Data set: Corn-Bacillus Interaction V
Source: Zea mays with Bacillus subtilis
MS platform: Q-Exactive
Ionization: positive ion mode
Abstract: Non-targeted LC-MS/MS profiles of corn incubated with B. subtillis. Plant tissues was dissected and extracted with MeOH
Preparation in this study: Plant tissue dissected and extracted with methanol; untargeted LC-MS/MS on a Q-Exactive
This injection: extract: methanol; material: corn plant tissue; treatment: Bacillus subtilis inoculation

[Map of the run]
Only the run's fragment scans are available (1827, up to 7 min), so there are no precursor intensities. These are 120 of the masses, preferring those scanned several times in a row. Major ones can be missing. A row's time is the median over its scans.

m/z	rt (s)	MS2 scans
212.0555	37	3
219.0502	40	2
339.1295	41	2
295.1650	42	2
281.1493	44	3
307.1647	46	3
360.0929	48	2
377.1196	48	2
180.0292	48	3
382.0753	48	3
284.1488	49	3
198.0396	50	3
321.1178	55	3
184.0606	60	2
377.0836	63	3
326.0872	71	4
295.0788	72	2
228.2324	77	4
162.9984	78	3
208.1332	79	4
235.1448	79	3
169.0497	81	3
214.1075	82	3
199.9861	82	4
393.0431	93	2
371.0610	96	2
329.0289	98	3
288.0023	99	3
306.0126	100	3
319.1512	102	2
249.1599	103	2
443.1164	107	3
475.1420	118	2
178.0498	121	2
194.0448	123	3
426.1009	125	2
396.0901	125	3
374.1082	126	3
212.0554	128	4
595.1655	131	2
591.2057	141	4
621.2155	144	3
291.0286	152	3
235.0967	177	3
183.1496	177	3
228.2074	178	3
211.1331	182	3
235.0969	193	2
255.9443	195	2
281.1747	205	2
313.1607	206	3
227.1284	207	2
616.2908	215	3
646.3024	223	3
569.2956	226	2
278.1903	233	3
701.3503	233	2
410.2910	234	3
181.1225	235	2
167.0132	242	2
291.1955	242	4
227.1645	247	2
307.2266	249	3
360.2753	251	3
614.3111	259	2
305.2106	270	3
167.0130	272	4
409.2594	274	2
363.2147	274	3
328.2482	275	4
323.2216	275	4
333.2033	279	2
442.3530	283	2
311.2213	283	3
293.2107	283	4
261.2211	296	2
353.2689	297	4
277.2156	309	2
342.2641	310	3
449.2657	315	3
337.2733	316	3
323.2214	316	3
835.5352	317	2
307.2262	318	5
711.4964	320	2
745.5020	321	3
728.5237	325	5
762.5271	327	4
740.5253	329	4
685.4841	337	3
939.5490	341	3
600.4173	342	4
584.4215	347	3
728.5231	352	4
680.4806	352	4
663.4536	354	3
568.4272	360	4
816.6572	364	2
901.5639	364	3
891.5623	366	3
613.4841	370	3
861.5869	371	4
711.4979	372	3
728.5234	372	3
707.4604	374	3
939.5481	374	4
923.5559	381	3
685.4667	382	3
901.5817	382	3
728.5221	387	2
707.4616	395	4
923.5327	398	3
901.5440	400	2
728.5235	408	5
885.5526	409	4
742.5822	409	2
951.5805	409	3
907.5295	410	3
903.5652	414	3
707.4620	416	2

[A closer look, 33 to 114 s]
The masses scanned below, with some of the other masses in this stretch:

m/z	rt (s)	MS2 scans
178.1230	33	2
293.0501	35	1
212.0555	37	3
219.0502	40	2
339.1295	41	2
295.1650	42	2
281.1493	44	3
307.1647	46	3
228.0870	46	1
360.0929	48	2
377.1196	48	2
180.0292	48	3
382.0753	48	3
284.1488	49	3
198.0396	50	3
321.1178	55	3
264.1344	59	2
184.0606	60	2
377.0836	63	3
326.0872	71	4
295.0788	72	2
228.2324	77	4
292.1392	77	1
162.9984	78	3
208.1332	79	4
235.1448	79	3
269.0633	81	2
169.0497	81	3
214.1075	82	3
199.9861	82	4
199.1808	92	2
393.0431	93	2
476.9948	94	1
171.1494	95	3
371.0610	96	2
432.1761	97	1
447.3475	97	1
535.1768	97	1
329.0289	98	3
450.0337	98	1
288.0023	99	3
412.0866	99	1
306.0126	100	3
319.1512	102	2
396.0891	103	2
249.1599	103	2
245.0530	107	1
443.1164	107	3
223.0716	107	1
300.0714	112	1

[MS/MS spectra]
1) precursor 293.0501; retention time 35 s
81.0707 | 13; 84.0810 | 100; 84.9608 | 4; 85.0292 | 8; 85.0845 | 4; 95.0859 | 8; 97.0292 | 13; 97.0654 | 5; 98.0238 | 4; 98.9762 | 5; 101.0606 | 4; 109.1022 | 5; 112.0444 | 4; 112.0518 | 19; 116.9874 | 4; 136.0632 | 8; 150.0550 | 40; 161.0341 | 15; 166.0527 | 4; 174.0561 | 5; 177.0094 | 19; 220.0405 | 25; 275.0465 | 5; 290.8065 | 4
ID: Small ions: 97.0654 C6H9O+, 97.0292 C5H5O2+, 85.0292 C4H5O2+, 84.0810 C5H10N+, 81.0707 C6H9+. Commonly read as 84.0810 (lysine or pipecolate immonium), though other structures fit.

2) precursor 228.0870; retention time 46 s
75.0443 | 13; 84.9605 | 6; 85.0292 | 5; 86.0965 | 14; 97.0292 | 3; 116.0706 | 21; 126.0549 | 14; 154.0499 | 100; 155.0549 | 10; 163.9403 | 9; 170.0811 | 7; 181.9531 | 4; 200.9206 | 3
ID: C10H14NO5+; most likely C10H13NO5 as [M+H]+. No structure assigned. Confidence 0.91.
Peak formulas, by exact mass: m/z 75.0443 C3H7O2+ loss of C7H7NO3; m/z 85.0292 C4H5O2+ loss of C6H9NO3; m/z 116.0706 C5H10NO2+ loss of C5H4O3; m/z 126.0549 C6H8NO2+ loss of C4H6O3; m/z 154.0499 C7H8NO3+ loss of C3H6O2; m/z 170.0811 C8H12NO3+ loss of C2H2O2

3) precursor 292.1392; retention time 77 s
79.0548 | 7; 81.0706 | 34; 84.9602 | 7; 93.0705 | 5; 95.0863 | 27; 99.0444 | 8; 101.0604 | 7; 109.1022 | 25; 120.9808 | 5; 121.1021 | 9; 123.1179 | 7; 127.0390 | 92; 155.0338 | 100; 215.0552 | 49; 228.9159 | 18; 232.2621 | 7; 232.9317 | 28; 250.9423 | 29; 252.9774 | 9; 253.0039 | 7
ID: C12H22NO7+; most likely C12H18O7 as [M+NH4]+. No structure assigned. Confidence 0.96.
Peak formulas, by exact mass: m/z 79.0548 C6H7+; m/z 81.0706 C6H9+; m/z 93.0705 C7H9+ loss of C5H13NO7; m/z 95.0863 C7H11+ loss of C5H11NO7; m/z 99.0444 C5H7O2+ loss of C7H15NO5; m/z 101.0604 C5H9O2+ loss of C7H13NO5; m/z 109.1022 C8H13+ loss of C4H9NO7; m/z 121.1021 C9H13+ loss of C3H9NO7; m/z 123.1179 C9H15+ loss of C3H7NO7; m/z 127.0390 C6H7O3+ loss of C6H15NO4; m/z 155.0338 C7H7O4+; m/z 215.0552 C9H11O6+

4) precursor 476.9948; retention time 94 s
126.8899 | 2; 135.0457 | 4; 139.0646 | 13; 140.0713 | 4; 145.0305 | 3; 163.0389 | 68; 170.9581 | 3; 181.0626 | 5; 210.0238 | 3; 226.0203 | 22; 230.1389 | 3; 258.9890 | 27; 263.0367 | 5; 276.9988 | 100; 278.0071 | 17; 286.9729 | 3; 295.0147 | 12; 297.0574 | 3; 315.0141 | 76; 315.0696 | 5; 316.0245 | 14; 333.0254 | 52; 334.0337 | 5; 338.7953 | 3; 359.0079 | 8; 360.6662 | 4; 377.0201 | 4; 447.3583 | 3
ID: Tentatively Sitaxsentan, Cc1cc2c(cc1CC(=O)c1sccc1S(=O)(=O)Nc1onc(C)c1Cl)OCO2 (C18H15ClN2O6S2, [M+Na]+). Confidence 0.55.
Peak formulas, by exact mass: m/z 163.0389 C9H7O3+; m/z 315.0696 C17H15O4S+ loss of CClN2NaO2S
Structure candidates for C18H15ClN2O6S2 [M+Na]+, most likely first: Sitaxsentan, Cc1cc2c(cc1CC(=O)c1sccc1S(=O)(=O)Nc1onc(C)c1Cl)OCO2: 55%; none of these: 45%

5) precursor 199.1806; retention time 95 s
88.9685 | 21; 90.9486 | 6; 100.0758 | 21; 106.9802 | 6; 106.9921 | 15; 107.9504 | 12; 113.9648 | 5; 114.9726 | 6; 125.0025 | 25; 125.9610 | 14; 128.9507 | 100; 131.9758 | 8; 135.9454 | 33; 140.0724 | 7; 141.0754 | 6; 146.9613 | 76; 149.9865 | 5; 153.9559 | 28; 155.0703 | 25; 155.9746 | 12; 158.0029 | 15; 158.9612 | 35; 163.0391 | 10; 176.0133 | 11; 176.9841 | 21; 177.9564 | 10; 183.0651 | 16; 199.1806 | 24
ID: Tentative composition C11H23N2O+. The call may need more than this one scan. Some main peaks are unassigned, so the spectrum may be mixed.

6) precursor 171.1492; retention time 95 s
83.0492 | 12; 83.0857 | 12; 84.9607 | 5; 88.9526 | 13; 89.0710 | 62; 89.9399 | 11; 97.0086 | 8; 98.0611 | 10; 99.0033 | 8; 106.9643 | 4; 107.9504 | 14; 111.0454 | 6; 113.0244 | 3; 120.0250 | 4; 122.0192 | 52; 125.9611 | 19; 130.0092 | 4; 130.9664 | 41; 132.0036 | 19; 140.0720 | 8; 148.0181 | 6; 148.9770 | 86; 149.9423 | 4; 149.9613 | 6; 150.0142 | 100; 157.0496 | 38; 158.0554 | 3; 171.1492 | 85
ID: Tentative composition C9H19N2O+. The call may need more than this one scan. Some main peaks are unassigned, so the spectrum may be mixed.

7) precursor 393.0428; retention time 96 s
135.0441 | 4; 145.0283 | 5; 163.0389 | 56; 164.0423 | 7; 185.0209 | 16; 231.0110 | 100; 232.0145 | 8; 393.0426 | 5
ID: Tentatively 2-O-Caffeoylhydroxycitric acid, O=C(O)CC(O)(C(=O)O)C(OC(=O)C=Cc1ccc(O)c(O)c1)C(=O)O (C15H14O11, [M+Na]+). Confidence 0.59.
Peak formulas, by exact mass: m/z 145.0283 C9H5O2+; m/z 163.0389 C9H7O3+; m/z 185.0209 C9H6NaO3+; m/z 231.0110 C6H8NaO8+ loss of C9H6O3; m/z 393.0426 C15H14NaO11+ precursor
Structure candidates for C15H14O11 [M+Na]+, most likely first: 2-O-Caffeoylhydroxycitric acid, O=C(O)CC(O)(C(=O)O)C(OC(=O)C=Cc1ccc(O)c(O)c1)C(=O)O: 59%; none of these: 41%

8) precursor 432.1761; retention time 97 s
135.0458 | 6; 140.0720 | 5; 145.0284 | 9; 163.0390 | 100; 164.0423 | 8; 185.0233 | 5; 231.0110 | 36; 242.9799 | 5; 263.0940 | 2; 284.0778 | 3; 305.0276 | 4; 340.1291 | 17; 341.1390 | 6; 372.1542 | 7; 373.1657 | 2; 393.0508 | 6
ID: Tentative composition C21H26N3O7+. Confidence 0.61.
Peak formulas, by exact mass: m/z 145.0284 C9H5O2+; m/z 163.0390 C9H7O3+; m/z 231.0110 C6H5N3O7+•; m/z 340.1291 C18H18N3O4+ loss of C3H8O3; m/z 341.1390 C20H21O5+ loss of CH5N3O2; m/z 372.1542 C19H22N3O5+ loss of C2H4O2

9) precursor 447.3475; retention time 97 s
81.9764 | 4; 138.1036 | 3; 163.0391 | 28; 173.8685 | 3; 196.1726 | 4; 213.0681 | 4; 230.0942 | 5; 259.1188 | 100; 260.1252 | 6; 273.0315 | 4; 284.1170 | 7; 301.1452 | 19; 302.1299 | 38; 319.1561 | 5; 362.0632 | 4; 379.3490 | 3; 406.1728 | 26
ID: Tentative composition C28H47O4+. Some main peaks are unassigned, so the spectrum may be mixed.

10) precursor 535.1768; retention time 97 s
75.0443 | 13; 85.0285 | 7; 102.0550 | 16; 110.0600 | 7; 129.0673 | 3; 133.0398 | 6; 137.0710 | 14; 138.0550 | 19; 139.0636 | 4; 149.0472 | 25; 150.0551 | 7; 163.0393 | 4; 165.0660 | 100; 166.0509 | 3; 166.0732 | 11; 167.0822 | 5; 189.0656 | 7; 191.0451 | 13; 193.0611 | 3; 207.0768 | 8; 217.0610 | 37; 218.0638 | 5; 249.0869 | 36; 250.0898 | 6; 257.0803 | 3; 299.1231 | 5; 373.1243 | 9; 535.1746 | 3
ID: Small ions: 102.0550 C4H8NO2+, 85.0285 C4H5O2+, 75.0443 C3H7O2+.

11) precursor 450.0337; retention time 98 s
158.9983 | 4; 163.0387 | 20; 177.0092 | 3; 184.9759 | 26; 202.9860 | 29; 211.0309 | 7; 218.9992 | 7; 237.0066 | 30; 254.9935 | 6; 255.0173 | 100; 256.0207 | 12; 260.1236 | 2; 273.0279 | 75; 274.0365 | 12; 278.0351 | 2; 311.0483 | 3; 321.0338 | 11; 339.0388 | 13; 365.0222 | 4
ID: Candidate ion formulas, none certain: C15H16NO13S+, score 0.08.

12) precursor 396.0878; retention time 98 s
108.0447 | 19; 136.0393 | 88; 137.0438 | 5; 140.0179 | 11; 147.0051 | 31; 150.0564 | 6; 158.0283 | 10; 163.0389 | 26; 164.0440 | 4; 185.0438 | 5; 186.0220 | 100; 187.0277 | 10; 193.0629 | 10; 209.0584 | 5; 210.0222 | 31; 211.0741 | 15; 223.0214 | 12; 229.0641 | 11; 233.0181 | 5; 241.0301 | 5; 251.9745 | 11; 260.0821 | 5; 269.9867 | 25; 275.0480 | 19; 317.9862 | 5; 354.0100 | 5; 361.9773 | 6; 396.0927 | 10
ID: Tentative composition C15H19NNaO10+. This scan alone may not settle the call. Confidence 0.76.
Peak formulas, by exact mass: m/z 108.0447 C6H6NO+; m/z 136.0393 C7H6NO2+; m/z 147.0051 C6H4NaO3+; m/z 163.0389 C9H7O3+; m/z 185.0438 C8H9O5+; m/z 193.0629 C12H10NaO+; m/z 210.0222 C3H9NNaO8+ loss of C12H10O2; m/z 223.0214 C8H8NaO6+ loss of C7H11NO4; m/z 396.0927 C15H19NNaO10+ precursor

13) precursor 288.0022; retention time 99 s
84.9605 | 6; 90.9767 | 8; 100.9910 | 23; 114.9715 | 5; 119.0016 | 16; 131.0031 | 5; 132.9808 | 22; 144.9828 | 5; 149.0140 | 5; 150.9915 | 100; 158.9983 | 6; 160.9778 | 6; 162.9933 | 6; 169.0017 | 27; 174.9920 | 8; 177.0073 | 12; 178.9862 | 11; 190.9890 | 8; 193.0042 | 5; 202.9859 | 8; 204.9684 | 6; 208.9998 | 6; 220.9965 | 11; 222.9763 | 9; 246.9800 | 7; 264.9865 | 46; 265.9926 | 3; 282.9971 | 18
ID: Reads as calcium adduct ion (CaC9H9N2O5Na+). Confidence 0.73.

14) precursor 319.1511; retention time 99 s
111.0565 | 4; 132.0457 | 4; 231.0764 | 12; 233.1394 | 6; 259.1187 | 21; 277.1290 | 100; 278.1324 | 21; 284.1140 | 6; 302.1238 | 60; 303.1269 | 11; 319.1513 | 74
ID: Tentative composition C14H19N6O3+. Confidence 0.77.
Peak formulas, by exact mass: m/z 231.0764 C12H11N2O3+ loss of C2H8N4; m/z 233.1394 C12H17N4O+ loss of C2H2N2O2; m/z 259.1187 C13H15N4O2+ loss of CH4N2O; m/z 277.1290 C13H17N4O3+ loss of CH2N2; m/z 284.1140 C14H14N5O2+ loss of H2O + NH3; m/z 302.1238 C14H16N5O3+ loss of NH3; m/z 319.1513 C14H19N6O3+ precursor

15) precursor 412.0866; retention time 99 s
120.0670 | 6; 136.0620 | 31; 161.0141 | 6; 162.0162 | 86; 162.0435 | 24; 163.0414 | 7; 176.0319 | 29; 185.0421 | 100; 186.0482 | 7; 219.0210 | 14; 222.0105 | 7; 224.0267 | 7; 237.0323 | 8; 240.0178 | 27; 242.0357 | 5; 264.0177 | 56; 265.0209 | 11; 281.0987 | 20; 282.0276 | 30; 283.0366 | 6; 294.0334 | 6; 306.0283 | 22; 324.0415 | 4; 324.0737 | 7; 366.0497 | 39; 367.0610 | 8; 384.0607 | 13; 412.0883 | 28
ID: Tentative composition C17H18NO11+. This ion alone may not settle the call. Some main peaks are unassigned, so the spectrum may be mixed.

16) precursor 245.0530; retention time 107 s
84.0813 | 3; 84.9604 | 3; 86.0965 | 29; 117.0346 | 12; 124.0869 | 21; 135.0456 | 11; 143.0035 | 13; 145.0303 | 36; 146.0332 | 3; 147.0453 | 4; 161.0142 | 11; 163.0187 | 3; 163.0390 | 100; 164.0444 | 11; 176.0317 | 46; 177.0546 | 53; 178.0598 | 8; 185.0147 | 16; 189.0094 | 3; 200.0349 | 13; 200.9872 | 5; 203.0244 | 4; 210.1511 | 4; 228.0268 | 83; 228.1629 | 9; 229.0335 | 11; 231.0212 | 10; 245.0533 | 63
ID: Ion formula C10H10N2NaO4+; adduct and structure open. This ion alone may not settle the call. Confidence 0.97.
Peak formulas, by exact mass: m/z 163.0390 C9H7O3+ loss of CH3N2NaO; m/z 176.0317 C7H7NNaO3+ loss of C3H3NO; m/z 177.0546 C10H9O3+ loss of HN2NaO; m/z 228.0268 C10H7NNaO4+ loss of NH3; m/z 229.0335 C10H8NNaO4+•; m/z 245.0533 C10H10N2NaO4+ precursor

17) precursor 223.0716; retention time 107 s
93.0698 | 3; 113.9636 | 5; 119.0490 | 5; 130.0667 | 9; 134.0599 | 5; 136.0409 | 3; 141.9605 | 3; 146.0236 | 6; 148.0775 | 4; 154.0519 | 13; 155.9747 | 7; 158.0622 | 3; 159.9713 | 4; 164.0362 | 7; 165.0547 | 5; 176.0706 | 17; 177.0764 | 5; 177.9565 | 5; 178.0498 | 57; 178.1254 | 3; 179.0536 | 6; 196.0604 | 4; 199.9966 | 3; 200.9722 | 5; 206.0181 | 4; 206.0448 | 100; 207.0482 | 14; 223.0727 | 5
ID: Ion formula C10H11N2O4+; adduct and structure open. Confidence 0.99.
Peak formulas, by exact mass: m/z 119.0490 C8H7O+ loss of C2H4N2O3; m/z 134.0599 C8H8NO+ loss of C2H3NO3; m/z 165.0547 C9H9O3+ loss of CH2N2O; m/z 178.0498 C9H8NO3+ loss of CH3NO; m/z 196.0604 C9H10NO4+ loss of HCN; m/z 206.0448 C10H8NO4+ loss of NH3; m/z 223.0727 C10H11N2O4+ precursor

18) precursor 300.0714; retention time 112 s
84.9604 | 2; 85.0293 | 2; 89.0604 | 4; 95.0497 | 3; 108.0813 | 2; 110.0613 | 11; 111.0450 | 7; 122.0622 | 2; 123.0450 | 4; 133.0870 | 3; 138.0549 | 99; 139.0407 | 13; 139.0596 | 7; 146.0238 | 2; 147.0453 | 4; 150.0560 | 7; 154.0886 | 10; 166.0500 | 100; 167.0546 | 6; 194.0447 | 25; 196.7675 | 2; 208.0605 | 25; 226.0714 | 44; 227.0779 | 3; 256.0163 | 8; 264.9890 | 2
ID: C12H14NO8+; most likely C12H13NO8 as [M+H]+. No structure assigned. Confidence 0.74.
Peak formulas, by exact mass: m/z 89.0604 C4H9O2+; m/z 111.0450 C6H7O2+ loss of C6H7NO6; m/z 123.0450 C7H7O2+ loss of C5H7NO6; m/z 138.0549 C7H8NO2+ loss of C5H6O6; m/z 150.0560 C8H8NO2+ loss of C4H6O6; m/z 166.0500 C8H8NO3+ loss of C4H6O5; m/z 194.0447 C9H8NO4+ loss of C3H6O4; m/z 208.0605 C10H10NO4+ loss of C2H4O4; m/z 226.0714 C10H12NO5+ loss of C2H2O3

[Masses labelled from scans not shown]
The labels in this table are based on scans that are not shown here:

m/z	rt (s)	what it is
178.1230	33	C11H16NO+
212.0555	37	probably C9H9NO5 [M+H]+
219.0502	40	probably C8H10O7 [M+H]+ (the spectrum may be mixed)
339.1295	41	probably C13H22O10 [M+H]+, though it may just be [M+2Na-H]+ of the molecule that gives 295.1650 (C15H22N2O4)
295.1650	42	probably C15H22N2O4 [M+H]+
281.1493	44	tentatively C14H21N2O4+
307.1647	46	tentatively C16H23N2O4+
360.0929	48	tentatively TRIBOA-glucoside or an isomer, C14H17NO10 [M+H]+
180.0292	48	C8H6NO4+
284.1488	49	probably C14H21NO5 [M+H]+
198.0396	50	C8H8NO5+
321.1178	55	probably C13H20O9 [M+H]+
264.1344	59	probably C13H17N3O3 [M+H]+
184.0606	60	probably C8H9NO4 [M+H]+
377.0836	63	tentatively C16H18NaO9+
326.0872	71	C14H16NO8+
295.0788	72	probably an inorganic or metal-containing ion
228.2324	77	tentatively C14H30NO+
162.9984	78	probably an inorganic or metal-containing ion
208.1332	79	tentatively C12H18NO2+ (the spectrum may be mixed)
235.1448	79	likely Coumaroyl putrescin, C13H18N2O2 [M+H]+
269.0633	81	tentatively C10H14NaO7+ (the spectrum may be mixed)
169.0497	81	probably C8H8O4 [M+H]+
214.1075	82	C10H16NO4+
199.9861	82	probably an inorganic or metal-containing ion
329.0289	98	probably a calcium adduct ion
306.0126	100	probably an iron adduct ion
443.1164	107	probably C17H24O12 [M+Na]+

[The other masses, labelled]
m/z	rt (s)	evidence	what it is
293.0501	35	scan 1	unassigned
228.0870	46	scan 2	probably C10H13NO5 [M+H]+
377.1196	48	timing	probably [M+NH4]+ of the molecule that gives 360.0929 (tentatively TRIBOA-glucoside or an isomer)
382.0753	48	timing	probably [M+Na]+ of the molecule that gives 360.0929 (tentatively TRIBOA-glucoside or an isomer)
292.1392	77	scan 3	probably C12H18O7 [M+NH4]+
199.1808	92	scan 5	tentatively C11H23N2O+ (the spectrum may be mixed)
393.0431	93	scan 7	tentatively 2-O-Caffeoylhydroxycitric acid, C15H14O11 [M+Na]+
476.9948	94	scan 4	tentatively Sitaxsentan, C18H15ClN2O6S2 [M+Na]+
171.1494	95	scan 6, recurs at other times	tentatively C9H19N2O+ (the spectrum may be mixed) (perhaps background, or a peak's tail)
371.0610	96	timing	probably [M+H]+ of the molecule that gives 393.0431 (tentatively 2-O-Caffeoylhydroxycitric acid)
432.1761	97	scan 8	tentatively C21H26N3O7+
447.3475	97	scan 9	tentatively C28H47O4+ (the spectrum may be mixed)
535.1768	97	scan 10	unassigned
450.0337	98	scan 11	unassigned
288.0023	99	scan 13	probably a calcium adduct ion
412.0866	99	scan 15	tentatively C17H18NO11+ (the spectrum may be mixed)
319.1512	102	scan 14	tentatively C14H19N6O3+
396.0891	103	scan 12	tentatively C15H19NNaO10+
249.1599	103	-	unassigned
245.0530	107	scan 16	probably C10H10N2NaO4+
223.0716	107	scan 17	C10H11N2O4+
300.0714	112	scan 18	probably C12H13NO8 [M+H]+

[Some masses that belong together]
- At 48 s, 3 masses probably come from one molecule, tentatively TRIBOA-glucoside or an isomer (C14H17NO10): 360.0929 [M+H]+, 382.0753 [M+Na]+ and 377.1196 [M+NH4]+.
- At 93 s, 2 masses probably come from one molecule, tentatively 2-O-Caffeoylhydroxycitric acid (C15H14O11): 393.0431 [M+Na]+ and 371.0610 [M+H]+.